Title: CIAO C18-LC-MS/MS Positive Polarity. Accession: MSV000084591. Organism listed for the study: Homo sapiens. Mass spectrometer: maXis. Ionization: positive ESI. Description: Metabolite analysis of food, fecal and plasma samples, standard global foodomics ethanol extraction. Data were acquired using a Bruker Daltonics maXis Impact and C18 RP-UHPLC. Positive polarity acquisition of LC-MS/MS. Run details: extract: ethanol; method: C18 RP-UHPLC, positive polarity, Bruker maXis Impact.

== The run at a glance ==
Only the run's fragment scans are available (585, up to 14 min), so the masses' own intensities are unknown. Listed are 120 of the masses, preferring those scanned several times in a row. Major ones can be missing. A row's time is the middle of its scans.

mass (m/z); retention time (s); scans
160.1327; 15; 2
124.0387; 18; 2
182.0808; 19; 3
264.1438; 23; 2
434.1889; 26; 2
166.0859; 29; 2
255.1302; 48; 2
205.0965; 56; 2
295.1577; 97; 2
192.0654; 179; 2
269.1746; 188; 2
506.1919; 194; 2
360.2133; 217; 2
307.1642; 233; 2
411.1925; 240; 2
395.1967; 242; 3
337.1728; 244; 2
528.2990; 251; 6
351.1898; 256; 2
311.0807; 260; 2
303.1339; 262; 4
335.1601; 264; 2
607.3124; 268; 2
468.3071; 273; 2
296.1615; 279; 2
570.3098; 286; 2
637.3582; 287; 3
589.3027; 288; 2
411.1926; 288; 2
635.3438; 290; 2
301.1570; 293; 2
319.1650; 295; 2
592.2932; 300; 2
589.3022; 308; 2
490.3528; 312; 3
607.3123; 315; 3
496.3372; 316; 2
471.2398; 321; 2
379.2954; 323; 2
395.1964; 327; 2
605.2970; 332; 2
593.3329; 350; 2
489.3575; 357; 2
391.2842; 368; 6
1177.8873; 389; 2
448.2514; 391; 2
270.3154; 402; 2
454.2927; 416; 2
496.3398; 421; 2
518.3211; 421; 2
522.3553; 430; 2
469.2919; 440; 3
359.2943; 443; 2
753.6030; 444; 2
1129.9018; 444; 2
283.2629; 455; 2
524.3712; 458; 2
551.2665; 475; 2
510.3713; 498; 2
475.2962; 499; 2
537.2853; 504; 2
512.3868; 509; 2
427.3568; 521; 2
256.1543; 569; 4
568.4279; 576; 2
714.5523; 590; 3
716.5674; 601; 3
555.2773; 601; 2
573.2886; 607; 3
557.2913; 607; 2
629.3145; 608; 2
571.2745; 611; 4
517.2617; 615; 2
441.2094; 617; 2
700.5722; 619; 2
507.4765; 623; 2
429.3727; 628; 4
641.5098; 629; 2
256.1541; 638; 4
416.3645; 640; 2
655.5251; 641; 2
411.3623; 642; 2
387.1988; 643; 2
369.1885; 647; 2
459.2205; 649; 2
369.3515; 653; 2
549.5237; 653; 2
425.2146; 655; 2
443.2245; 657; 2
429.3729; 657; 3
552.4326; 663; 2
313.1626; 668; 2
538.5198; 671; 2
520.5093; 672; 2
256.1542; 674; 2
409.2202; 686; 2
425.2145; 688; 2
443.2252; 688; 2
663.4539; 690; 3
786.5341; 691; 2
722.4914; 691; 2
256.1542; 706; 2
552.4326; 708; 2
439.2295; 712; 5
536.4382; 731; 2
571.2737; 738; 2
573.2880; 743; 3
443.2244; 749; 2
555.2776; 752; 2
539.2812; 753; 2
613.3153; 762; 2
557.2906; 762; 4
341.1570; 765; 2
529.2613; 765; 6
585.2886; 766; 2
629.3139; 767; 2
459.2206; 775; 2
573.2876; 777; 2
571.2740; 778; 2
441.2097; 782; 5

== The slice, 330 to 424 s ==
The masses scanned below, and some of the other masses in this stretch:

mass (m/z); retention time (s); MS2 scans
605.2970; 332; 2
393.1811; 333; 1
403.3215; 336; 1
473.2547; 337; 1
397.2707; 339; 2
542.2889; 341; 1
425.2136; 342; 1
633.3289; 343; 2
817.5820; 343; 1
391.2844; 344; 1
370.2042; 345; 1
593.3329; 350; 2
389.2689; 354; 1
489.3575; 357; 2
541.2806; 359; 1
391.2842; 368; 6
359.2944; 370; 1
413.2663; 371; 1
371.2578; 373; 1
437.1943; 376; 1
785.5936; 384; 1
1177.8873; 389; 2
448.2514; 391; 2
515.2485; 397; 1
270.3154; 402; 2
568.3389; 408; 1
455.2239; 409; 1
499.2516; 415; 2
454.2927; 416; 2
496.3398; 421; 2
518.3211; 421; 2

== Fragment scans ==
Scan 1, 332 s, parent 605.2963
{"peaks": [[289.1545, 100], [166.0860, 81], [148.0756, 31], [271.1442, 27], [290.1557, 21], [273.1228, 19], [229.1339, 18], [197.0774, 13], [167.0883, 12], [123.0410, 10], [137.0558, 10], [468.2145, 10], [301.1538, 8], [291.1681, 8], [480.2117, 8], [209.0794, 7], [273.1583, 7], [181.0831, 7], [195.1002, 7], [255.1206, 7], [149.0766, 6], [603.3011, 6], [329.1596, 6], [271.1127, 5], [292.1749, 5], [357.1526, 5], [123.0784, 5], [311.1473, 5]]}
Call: Ion formula C33H41N4O7+; adduct and structure open.

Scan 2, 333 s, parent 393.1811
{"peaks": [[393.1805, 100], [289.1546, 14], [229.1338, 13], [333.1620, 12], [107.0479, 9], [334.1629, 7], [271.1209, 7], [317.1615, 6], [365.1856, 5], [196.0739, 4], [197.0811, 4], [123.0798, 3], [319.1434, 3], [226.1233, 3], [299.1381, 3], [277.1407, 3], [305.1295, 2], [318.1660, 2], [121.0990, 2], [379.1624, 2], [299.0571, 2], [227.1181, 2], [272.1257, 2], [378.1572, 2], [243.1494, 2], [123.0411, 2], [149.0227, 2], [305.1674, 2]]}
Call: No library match. No confident formula. Precursor loses CO to 365.1856.

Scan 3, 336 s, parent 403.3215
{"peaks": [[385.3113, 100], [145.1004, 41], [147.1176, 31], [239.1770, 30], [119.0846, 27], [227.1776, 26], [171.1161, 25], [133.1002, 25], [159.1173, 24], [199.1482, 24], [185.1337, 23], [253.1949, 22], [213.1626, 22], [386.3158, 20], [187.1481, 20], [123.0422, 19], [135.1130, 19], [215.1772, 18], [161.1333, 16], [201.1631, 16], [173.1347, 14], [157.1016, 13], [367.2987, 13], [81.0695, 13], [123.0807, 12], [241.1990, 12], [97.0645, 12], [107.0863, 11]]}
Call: Ion formula C26H43O3+; adduct and structure open.

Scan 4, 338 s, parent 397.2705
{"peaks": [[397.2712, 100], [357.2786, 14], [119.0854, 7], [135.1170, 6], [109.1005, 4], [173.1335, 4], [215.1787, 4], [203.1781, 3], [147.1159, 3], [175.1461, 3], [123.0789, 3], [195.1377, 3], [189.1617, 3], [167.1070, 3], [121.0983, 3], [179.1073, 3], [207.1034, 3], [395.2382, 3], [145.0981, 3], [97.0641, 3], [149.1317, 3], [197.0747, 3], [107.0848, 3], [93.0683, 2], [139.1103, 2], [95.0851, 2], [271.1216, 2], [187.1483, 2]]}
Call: Ion formula probably C24H38NaO3+. Another ion of the same compound would help confirm this. (p = 0.88).
Peaks:
  397.2712 = precursor
  215.1787 = C16H23+
  203.1781 = C15H23+
  195.1377 = C12H19O2+
  149.1317 = C11H17+
  147.1159 = C11H15+
  139.1103 = C9H15O+
  135.1170 = C10H15+
  119.0854 = C9H11+
  109.1005 = C8H13+
  107.0848 = C8H11+
  97.0641 = C6H9O+
  95.0851 = C7H11+

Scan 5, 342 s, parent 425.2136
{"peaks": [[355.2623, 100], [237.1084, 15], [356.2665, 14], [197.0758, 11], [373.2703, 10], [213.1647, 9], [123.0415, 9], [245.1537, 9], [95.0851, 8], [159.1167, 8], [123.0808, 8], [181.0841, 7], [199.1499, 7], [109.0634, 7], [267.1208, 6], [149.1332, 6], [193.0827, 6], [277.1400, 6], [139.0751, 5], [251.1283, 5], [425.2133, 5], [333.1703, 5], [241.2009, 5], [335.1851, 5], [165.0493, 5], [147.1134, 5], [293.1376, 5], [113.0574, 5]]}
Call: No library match. No confident formula. Fragments with one fitting formula: 139.0751 C8H11O2+, 95.0851 C7H11+.

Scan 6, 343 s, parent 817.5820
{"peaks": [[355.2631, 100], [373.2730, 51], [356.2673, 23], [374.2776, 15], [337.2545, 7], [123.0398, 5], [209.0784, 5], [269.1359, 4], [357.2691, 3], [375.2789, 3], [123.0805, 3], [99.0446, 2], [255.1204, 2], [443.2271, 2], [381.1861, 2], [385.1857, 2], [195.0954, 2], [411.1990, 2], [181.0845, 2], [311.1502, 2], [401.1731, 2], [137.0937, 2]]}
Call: Ion formula C48H81O10+; adduct and structure open.

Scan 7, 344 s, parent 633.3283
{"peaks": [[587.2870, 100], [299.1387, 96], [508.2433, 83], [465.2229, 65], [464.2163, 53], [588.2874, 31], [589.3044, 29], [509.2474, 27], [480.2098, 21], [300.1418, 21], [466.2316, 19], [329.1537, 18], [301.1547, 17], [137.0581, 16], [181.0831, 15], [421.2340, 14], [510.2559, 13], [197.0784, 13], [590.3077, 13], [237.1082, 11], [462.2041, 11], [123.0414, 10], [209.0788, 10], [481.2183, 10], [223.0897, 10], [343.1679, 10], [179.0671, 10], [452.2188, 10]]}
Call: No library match. No confident formula.

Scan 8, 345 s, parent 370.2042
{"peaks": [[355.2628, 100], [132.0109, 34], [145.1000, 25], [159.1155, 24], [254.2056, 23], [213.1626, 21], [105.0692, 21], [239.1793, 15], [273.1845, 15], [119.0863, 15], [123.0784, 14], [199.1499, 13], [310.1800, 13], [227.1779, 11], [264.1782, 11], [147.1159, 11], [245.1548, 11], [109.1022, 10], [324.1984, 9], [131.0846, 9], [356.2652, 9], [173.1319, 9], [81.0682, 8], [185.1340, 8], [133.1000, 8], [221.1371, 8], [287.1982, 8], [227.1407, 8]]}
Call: Ion formula probably C19H32NO4S+. This scan alone may not settle the call. (p = 0.84).
Peaks:
  324.1984 = C18H30NO2S+
  287.1982 = C19H27O2+
  273.1845 = C18H25O2+
  227.1779 = C17H23+
  213.1626 = C16H21+
  199.1499 = C12H23S+
  185.1340 = C11H21S+
  173.1319 = C13H17+
  159.1155 = C12H15+
  147.1159 = C11H15+
  145.1000 = C11H13+
  133.1000 = C10H13+
  132.0109 = C4H6NO2S+
  131.0846 = C10H11+
  105.0692 = C8H9+

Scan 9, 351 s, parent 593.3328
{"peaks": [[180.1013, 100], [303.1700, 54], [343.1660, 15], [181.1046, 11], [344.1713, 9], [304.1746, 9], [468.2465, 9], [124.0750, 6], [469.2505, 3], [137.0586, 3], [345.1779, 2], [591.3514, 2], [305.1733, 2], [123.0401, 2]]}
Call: Tentatively Urobilinogen, CCC1=C(C)C(Cc2[nH]c(Cc3[nH]c(CC4NC(=O)C(C)=C4CC)c(C)c3CCC(=O)O)c(CCC(=O)O)c2C)NC1=O (C33H44N4O6, [M+H]+). (p = 0.64).
Candidates for C33H44N4O6 [M+H]+, with the chance of each:
  Urobilinogen, CCC1=C(C)C(Cc2[nH]c(Cc3[nH]c(CC4NC(=O)C(C)=C4CC)c(C)c3CCC(=O)O)c(CCC(=O)O)c2C)NC1=O (0.64)
  CCC1=C(C)C(Cc2[nH]c(Cc3[nH]c(CC4NC(=O)C(CC)=C4C)c(C)c3CCC(=O)O)c(CCC(=O)O)c2C)NC1=O (0.06)
  not listed (0.30)
Peaks:
  468.2465 = C26H34N3O5+
  343.1660 = C22H21N3O+•
  180.1013 = C10H14NO2+
  124.0750 = C7H10NO+

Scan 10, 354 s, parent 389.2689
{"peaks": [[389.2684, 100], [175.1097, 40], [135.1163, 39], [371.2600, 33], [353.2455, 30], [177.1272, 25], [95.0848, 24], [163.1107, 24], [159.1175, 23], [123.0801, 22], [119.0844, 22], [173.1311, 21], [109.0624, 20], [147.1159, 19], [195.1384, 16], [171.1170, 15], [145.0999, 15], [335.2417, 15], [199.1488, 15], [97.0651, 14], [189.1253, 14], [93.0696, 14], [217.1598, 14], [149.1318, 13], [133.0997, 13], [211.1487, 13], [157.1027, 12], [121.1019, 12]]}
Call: Ion formula C24H37O4+; adduct and structure open.

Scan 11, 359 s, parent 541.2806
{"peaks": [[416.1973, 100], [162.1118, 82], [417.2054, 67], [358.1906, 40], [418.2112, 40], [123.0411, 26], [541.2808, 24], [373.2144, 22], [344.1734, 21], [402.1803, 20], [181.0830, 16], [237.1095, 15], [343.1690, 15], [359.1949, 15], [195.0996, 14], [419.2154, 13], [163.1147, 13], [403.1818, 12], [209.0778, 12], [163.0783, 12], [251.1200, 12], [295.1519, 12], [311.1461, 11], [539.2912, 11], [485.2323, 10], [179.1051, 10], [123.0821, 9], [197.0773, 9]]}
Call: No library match. No confident formula. Fragments with one fitting formula: 162.1118 C7H16NO3+.

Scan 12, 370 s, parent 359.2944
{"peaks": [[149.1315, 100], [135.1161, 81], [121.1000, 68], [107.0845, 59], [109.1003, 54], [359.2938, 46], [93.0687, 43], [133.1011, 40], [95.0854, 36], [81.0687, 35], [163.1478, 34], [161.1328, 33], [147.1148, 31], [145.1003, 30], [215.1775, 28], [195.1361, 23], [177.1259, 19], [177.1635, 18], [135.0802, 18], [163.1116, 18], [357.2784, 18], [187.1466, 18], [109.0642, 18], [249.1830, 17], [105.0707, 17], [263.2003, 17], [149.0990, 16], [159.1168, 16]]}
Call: Tentatively Lithocholic acid, CC(CCC(=O)O)C1CCC2C3CCC4CC(O)CCC4(C)C3CCC12C (C24H40O3, [M+H-H2O]+). (p = 0.59).
Candidates for C24H40O3 [M+H-H2O]+, with the chance of each:
  Lithocholic acid, CC(CCC(=O)O)C1CCC2C3CCC4CC(O)CCC4(C)C3CCC12C (0.59)
  CC(CCC(=O)O)C1CCC2C3CCC4CCCC(O)C4(C)C3CCC12C (0.04)
  7alpha-Hydroxy-5beta-cholan-24-oic Acid, CC(CCC(=O)O)C1CCC2C3C(O)CC4CCCCC4(C)C3CCC12C (0.03)
  not listed (0.34)
Peaks:
  359.2938 = precursor
  249.1830 = C16H25O2+
  215.1775 = C16H23+
  195.1361 = C12H19O2+
  187.1466 = C14H19+
  177.1635 = C13H21+
  177.1259 = C12H17O+
  163.1478 = C12H19+
  163.1116 = C11H15O+
  159.1168 = C12H15+
  149.1315 = C11H17+
  145.1003 = C11H13+
  135.1161 = C10H15+
  135.0802 = C9H11O+
  133.1011 = C10H13+
  109.1003 = C8H13+
  109.0642 = C7H9O+
  107.0845 = C8H11+
  95.0854 = C7H11+
  93.0687 = C7H9+
  81.0687 = C6H9+

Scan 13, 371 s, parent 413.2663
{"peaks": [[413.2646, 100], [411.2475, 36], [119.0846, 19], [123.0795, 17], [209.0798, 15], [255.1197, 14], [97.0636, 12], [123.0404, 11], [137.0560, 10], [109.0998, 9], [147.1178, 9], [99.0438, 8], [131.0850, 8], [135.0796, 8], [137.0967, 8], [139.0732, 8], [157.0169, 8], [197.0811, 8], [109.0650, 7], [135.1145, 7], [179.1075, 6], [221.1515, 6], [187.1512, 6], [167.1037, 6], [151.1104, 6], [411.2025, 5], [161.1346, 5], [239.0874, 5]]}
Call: Ion formula probably C24H38NaO4+. (p = 0.89).
Peaks:
  413.2646 = precursor
  221.1515 = C14H21O2+
  167.1037 = C8H16NaO2+
  151.1104 = C10H15O+
  139.0732 = C6H12NaO2+
  135.0796 = C9H11O+
  131.0850 = C10H11+
  119.0846 = C9H11+
  109.0998 = C8H13+
  109.0650 = C7H9O+
  99.0438 = C5H7O2+
  97.0636 = C6H9O+

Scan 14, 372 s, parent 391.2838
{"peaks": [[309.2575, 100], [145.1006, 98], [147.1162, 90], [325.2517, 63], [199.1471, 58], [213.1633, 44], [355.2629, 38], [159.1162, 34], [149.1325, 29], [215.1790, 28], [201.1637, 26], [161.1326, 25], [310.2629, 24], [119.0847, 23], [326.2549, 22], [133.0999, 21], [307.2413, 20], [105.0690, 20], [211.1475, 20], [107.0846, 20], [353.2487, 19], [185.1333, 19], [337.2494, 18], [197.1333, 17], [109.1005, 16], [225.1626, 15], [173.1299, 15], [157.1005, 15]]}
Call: Tentatively 12-Ketolithocholic acid, CC(CCC(=O)O)C1CCC2C3CCC4CC(O)CCC4(C)C3CC(=O)C12C (C24H38O4, [M+H]+). (p = 0.52). Class: Steroids and steroid derivatives.
Candidates for C24H38O4 [M+H]+, with the chance of each:
  12-Ketolithocholic acid, CC(CCC(=O)O)C1CCC2C3CCC4CC(O)CCC4(C)C3CC(=O)C12C (0.52)
  7beta-Hydroxy-12-oxo-5beta-cholan-24-oic Acid, CC(CCC(=O)O)C1CCC2C3C(O)CC4CCCCC4(C)C3CC(=O)C12C (0.04)
  not listed (0.44)
Peaks:
  325.2517 = C23H33O+
  307.2413 = C23H31+
  215.1790 = C16H23+
  213.1633 = C16H21+
  211.1475 = C16H19+
  201.1637 = C15H21+
  199.1471 = C15H19+
  161.1326 = C12H17+
  159.1162 = C12H15+
  157.1005 = C12H13+
  149.1325 = C11H17+
  147.1162 = C11H15+
  145.1006 = C11H13+
  133.0999 = C10H13+
  119.0847 = C9H11+
  109.1005 = C8H13+
  107.0846 = C8H11+
  105.0690 = C8H9+

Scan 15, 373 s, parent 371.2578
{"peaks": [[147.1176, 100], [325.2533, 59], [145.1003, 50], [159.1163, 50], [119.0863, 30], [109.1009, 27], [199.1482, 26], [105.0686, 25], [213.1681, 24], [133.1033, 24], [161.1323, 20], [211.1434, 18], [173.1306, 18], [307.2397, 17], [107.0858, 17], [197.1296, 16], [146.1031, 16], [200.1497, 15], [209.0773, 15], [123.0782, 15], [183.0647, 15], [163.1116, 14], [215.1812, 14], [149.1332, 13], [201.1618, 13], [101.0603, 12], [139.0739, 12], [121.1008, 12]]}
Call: Ion formula C24H35O3+; adduct and structure open. This scan alone may not settle the call.

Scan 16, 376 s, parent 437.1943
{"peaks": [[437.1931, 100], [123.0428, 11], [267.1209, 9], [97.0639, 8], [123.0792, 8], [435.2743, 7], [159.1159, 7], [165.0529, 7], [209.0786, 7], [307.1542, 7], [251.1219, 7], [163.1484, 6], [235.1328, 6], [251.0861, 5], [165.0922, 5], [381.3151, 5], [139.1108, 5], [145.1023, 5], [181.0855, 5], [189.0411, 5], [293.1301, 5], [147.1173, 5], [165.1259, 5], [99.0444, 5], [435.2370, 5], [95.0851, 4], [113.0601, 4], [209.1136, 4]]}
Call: Ion formula probably C24H30NaO6+. This scan alone may not settle the call.

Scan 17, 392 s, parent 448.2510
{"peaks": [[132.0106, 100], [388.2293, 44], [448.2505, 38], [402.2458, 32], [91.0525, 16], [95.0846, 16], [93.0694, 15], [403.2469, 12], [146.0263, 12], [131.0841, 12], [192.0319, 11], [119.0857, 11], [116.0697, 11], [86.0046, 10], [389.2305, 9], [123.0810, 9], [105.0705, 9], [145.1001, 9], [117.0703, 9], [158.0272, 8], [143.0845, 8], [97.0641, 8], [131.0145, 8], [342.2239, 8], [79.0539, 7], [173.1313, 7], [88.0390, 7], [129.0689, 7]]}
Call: Ion formula probably C25H38NO4S+. This scan alone may not settle the call. (p = 0.81).
Peaks:
  448.2505 = precursor
  388.2293 = C23H34NO2S+
  342.2239 = C22H32NS+
  192.0319 = C6H10NO4S+
  173.1313 = C13H17+
  158.0272 = C6H8NO2S+
  146.0263 = C5H8NO2S+
  145.1001 = C11H13+
  143.0845 = C11H11+
  132.0106 = C4H6NO2S+
  131.0841 = C10H11+
  129.0689 = C10H9+
  119.0857 = C9H11+
  116.0697 = C5H10NO2+
  97.0641 = C6H9O+
  95.0846 = C7H11+
  93.0694 = C7H9+
  88.0390 = C3H6NO2+
  86.0046 = C3H4NS+
  79.0539 = C6H7+

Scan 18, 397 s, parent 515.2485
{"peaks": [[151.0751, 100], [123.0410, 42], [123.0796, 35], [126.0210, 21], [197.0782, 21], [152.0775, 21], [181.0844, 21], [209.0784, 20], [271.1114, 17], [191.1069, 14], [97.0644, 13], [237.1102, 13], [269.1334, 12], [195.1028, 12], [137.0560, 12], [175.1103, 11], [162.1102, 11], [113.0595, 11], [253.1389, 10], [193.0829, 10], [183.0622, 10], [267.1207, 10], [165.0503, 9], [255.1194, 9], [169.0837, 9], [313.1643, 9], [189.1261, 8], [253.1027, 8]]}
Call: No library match. No confident formula. Fragments with one fitting formula: 151.0751 C9H11O2+, 113.0595 C6H9O2+, 97.0644 C6H9O+.

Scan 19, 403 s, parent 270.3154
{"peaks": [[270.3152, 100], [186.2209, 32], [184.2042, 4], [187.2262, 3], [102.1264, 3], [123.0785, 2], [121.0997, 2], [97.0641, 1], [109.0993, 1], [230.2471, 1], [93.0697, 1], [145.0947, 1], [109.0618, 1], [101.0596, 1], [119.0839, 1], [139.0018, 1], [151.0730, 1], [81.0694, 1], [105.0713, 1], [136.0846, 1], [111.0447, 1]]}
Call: Ion formula C18H40N+; adduct and structure open. This scan alone may not settle the call. (p = 0.97).
Peaks:
  270.3152 = precursor
  186.2209 = C12H28N+
  184.2042 = C12H26N+
  102.1264 = C6H16N+

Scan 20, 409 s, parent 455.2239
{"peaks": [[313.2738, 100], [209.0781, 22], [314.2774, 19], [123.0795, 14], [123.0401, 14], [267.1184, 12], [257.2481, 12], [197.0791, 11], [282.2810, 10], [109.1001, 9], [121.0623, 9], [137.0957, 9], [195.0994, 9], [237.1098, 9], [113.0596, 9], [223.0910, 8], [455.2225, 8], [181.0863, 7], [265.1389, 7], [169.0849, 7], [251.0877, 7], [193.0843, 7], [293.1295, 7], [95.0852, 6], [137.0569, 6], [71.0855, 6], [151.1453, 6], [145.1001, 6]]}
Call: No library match. No confident formula. Fragments with one fitting formula: 145.1001 C11H13+, 137.0957 C9H13O+, 113.0596 C6H9O2+, 109.1001 C8H13+, 95.0852 C7H11+, 71.0855 C5H11+.

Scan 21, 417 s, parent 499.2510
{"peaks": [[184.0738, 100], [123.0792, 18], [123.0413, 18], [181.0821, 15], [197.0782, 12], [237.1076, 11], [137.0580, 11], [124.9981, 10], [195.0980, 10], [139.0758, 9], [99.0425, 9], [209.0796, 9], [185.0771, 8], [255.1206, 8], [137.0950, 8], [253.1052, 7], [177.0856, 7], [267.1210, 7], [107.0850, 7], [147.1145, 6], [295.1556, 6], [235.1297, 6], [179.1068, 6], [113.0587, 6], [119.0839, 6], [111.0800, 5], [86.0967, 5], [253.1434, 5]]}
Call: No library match. No confident formula. Fragments with one fitting formula: 137.0950 C9H13O+, 113.0587 C6H9O2+, 111.0800 C7H11O+, 107.0850 C8H11+.

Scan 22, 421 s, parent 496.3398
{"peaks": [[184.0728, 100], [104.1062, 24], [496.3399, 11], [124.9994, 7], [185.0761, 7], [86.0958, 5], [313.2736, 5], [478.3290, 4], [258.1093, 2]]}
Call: LPC 16:0, C24H50NO7P, [M+H]+; lysophosphatidylcholine by its class-specific fragments.
Peaks:
  496.3399 = precursor
  184.0728 = C5H15NO4P+
  124.9994 = C2H6O4P+
  104.1062 = C5H14NO+
  86.0958 = C5H12N+

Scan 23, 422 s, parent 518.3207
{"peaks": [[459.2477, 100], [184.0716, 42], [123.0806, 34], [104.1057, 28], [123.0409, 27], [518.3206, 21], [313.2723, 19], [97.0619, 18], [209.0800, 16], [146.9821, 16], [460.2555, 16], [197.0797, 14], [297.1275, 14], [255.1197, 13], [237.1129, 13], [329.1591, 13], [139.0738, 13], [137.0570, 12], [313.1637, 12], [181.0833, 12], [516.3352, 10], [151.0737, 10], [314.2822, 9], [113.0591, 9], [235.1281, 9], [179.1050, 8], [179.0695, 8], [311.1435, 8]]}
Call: Appears at about the same time as scan 22, and together they fit one molecule, C24H50NO7P, as [M+H]+ there and [M+Na]+ here. The ion is then C24H50NNaO7P+.
Peaks:
  518.3206 = precursor
  314.2822 = C22H36N+
  313.2723 = C19H37O3+
  179.1050 = C11H15O2+
  179.0695 = C10H11O3+
  151.0737 = C9H11O2+
  139.0738 = C8H11O2+
  113.0591 = C6H9O2+
  104.1057 = C5H14NO+
  97.0619 = C4H10NaO+

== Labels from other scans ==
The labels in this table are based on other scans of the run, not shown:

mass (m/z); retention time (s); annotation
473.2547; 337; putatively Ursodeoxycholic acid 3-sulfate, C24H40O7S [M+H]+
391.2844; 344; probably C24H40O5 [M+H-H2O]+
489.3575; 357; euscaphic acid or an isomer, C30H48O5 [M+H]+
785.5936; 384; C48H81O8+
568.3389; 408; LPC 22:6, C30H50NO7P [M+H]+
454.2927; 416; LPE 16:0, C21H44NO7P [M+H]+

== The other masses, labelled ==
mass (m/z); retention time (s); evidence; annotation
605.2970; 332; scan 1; probably C33H41N4O7+
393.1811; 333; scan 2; unknown
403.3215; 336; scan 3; probably C26H43O3+
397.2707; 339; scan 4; tentatively C24H38NaO3+
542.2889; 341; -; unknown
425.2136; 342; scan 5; unknown
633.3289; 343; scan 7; unknown
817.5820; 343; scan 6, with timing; probably [2M+H]+ of the molecule that gives 391.2844 (C24H40O5)
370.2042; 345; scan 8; tentatively C19H32NO4S+
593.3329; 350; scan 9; tentatively Urobilinogen, C33H44N4O6 [M+H]+
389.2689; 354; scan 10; probably C24H37O4+
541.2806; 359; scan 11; unknown
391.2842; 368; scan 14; tentatively 12-Ketolithocholic acid, C24H38O4 [M+H]+
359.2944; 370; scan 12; tentatively Lithocholic acid, C24H40O3 [M+H-H2O]+
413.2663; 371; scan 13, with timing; probably [M+Na]+ of the molecule that gives 391.2842 (tentatively 12-Ketolithocholic acid)
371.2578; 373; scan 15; probably C24H35O3+
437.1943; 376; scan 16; tentatively C24H30NaO6+
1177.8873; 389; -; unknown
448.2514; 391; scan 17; tentatively C25H38NO4S+
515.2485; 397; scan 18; unknown
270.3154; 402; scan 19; probably C18H40N+
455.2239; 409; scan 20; unknown
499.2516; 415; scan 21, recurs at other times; unknown (perhaps background, or a peak's tail)
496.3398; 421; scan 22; LPC 16:0, C24H50NO7P [M+H]+
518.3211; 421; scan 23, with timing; probably [M+Na]+ of the molecule that gives 496.3398 (LPC 16:0)

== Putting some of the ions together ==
- At 344 s, 2 masses probably come from one molecule, C24H40O5: 391.2844 [M+H-H2O]+ and 817.5820 [2M+H]+.
- At 368 s, 2 masses probably come from one molecule, tentatively 12-Ketolithocholic acid (C24H38O4): 391.2842 [M+H]+ and 413.2663 [M+Na]+.
- At 421 s, 2 masses probably come from one molecule, LPC 16:0 (C24H50NO7P): 496.3398 [M+H]+ and 518.3211 [M+Na]+.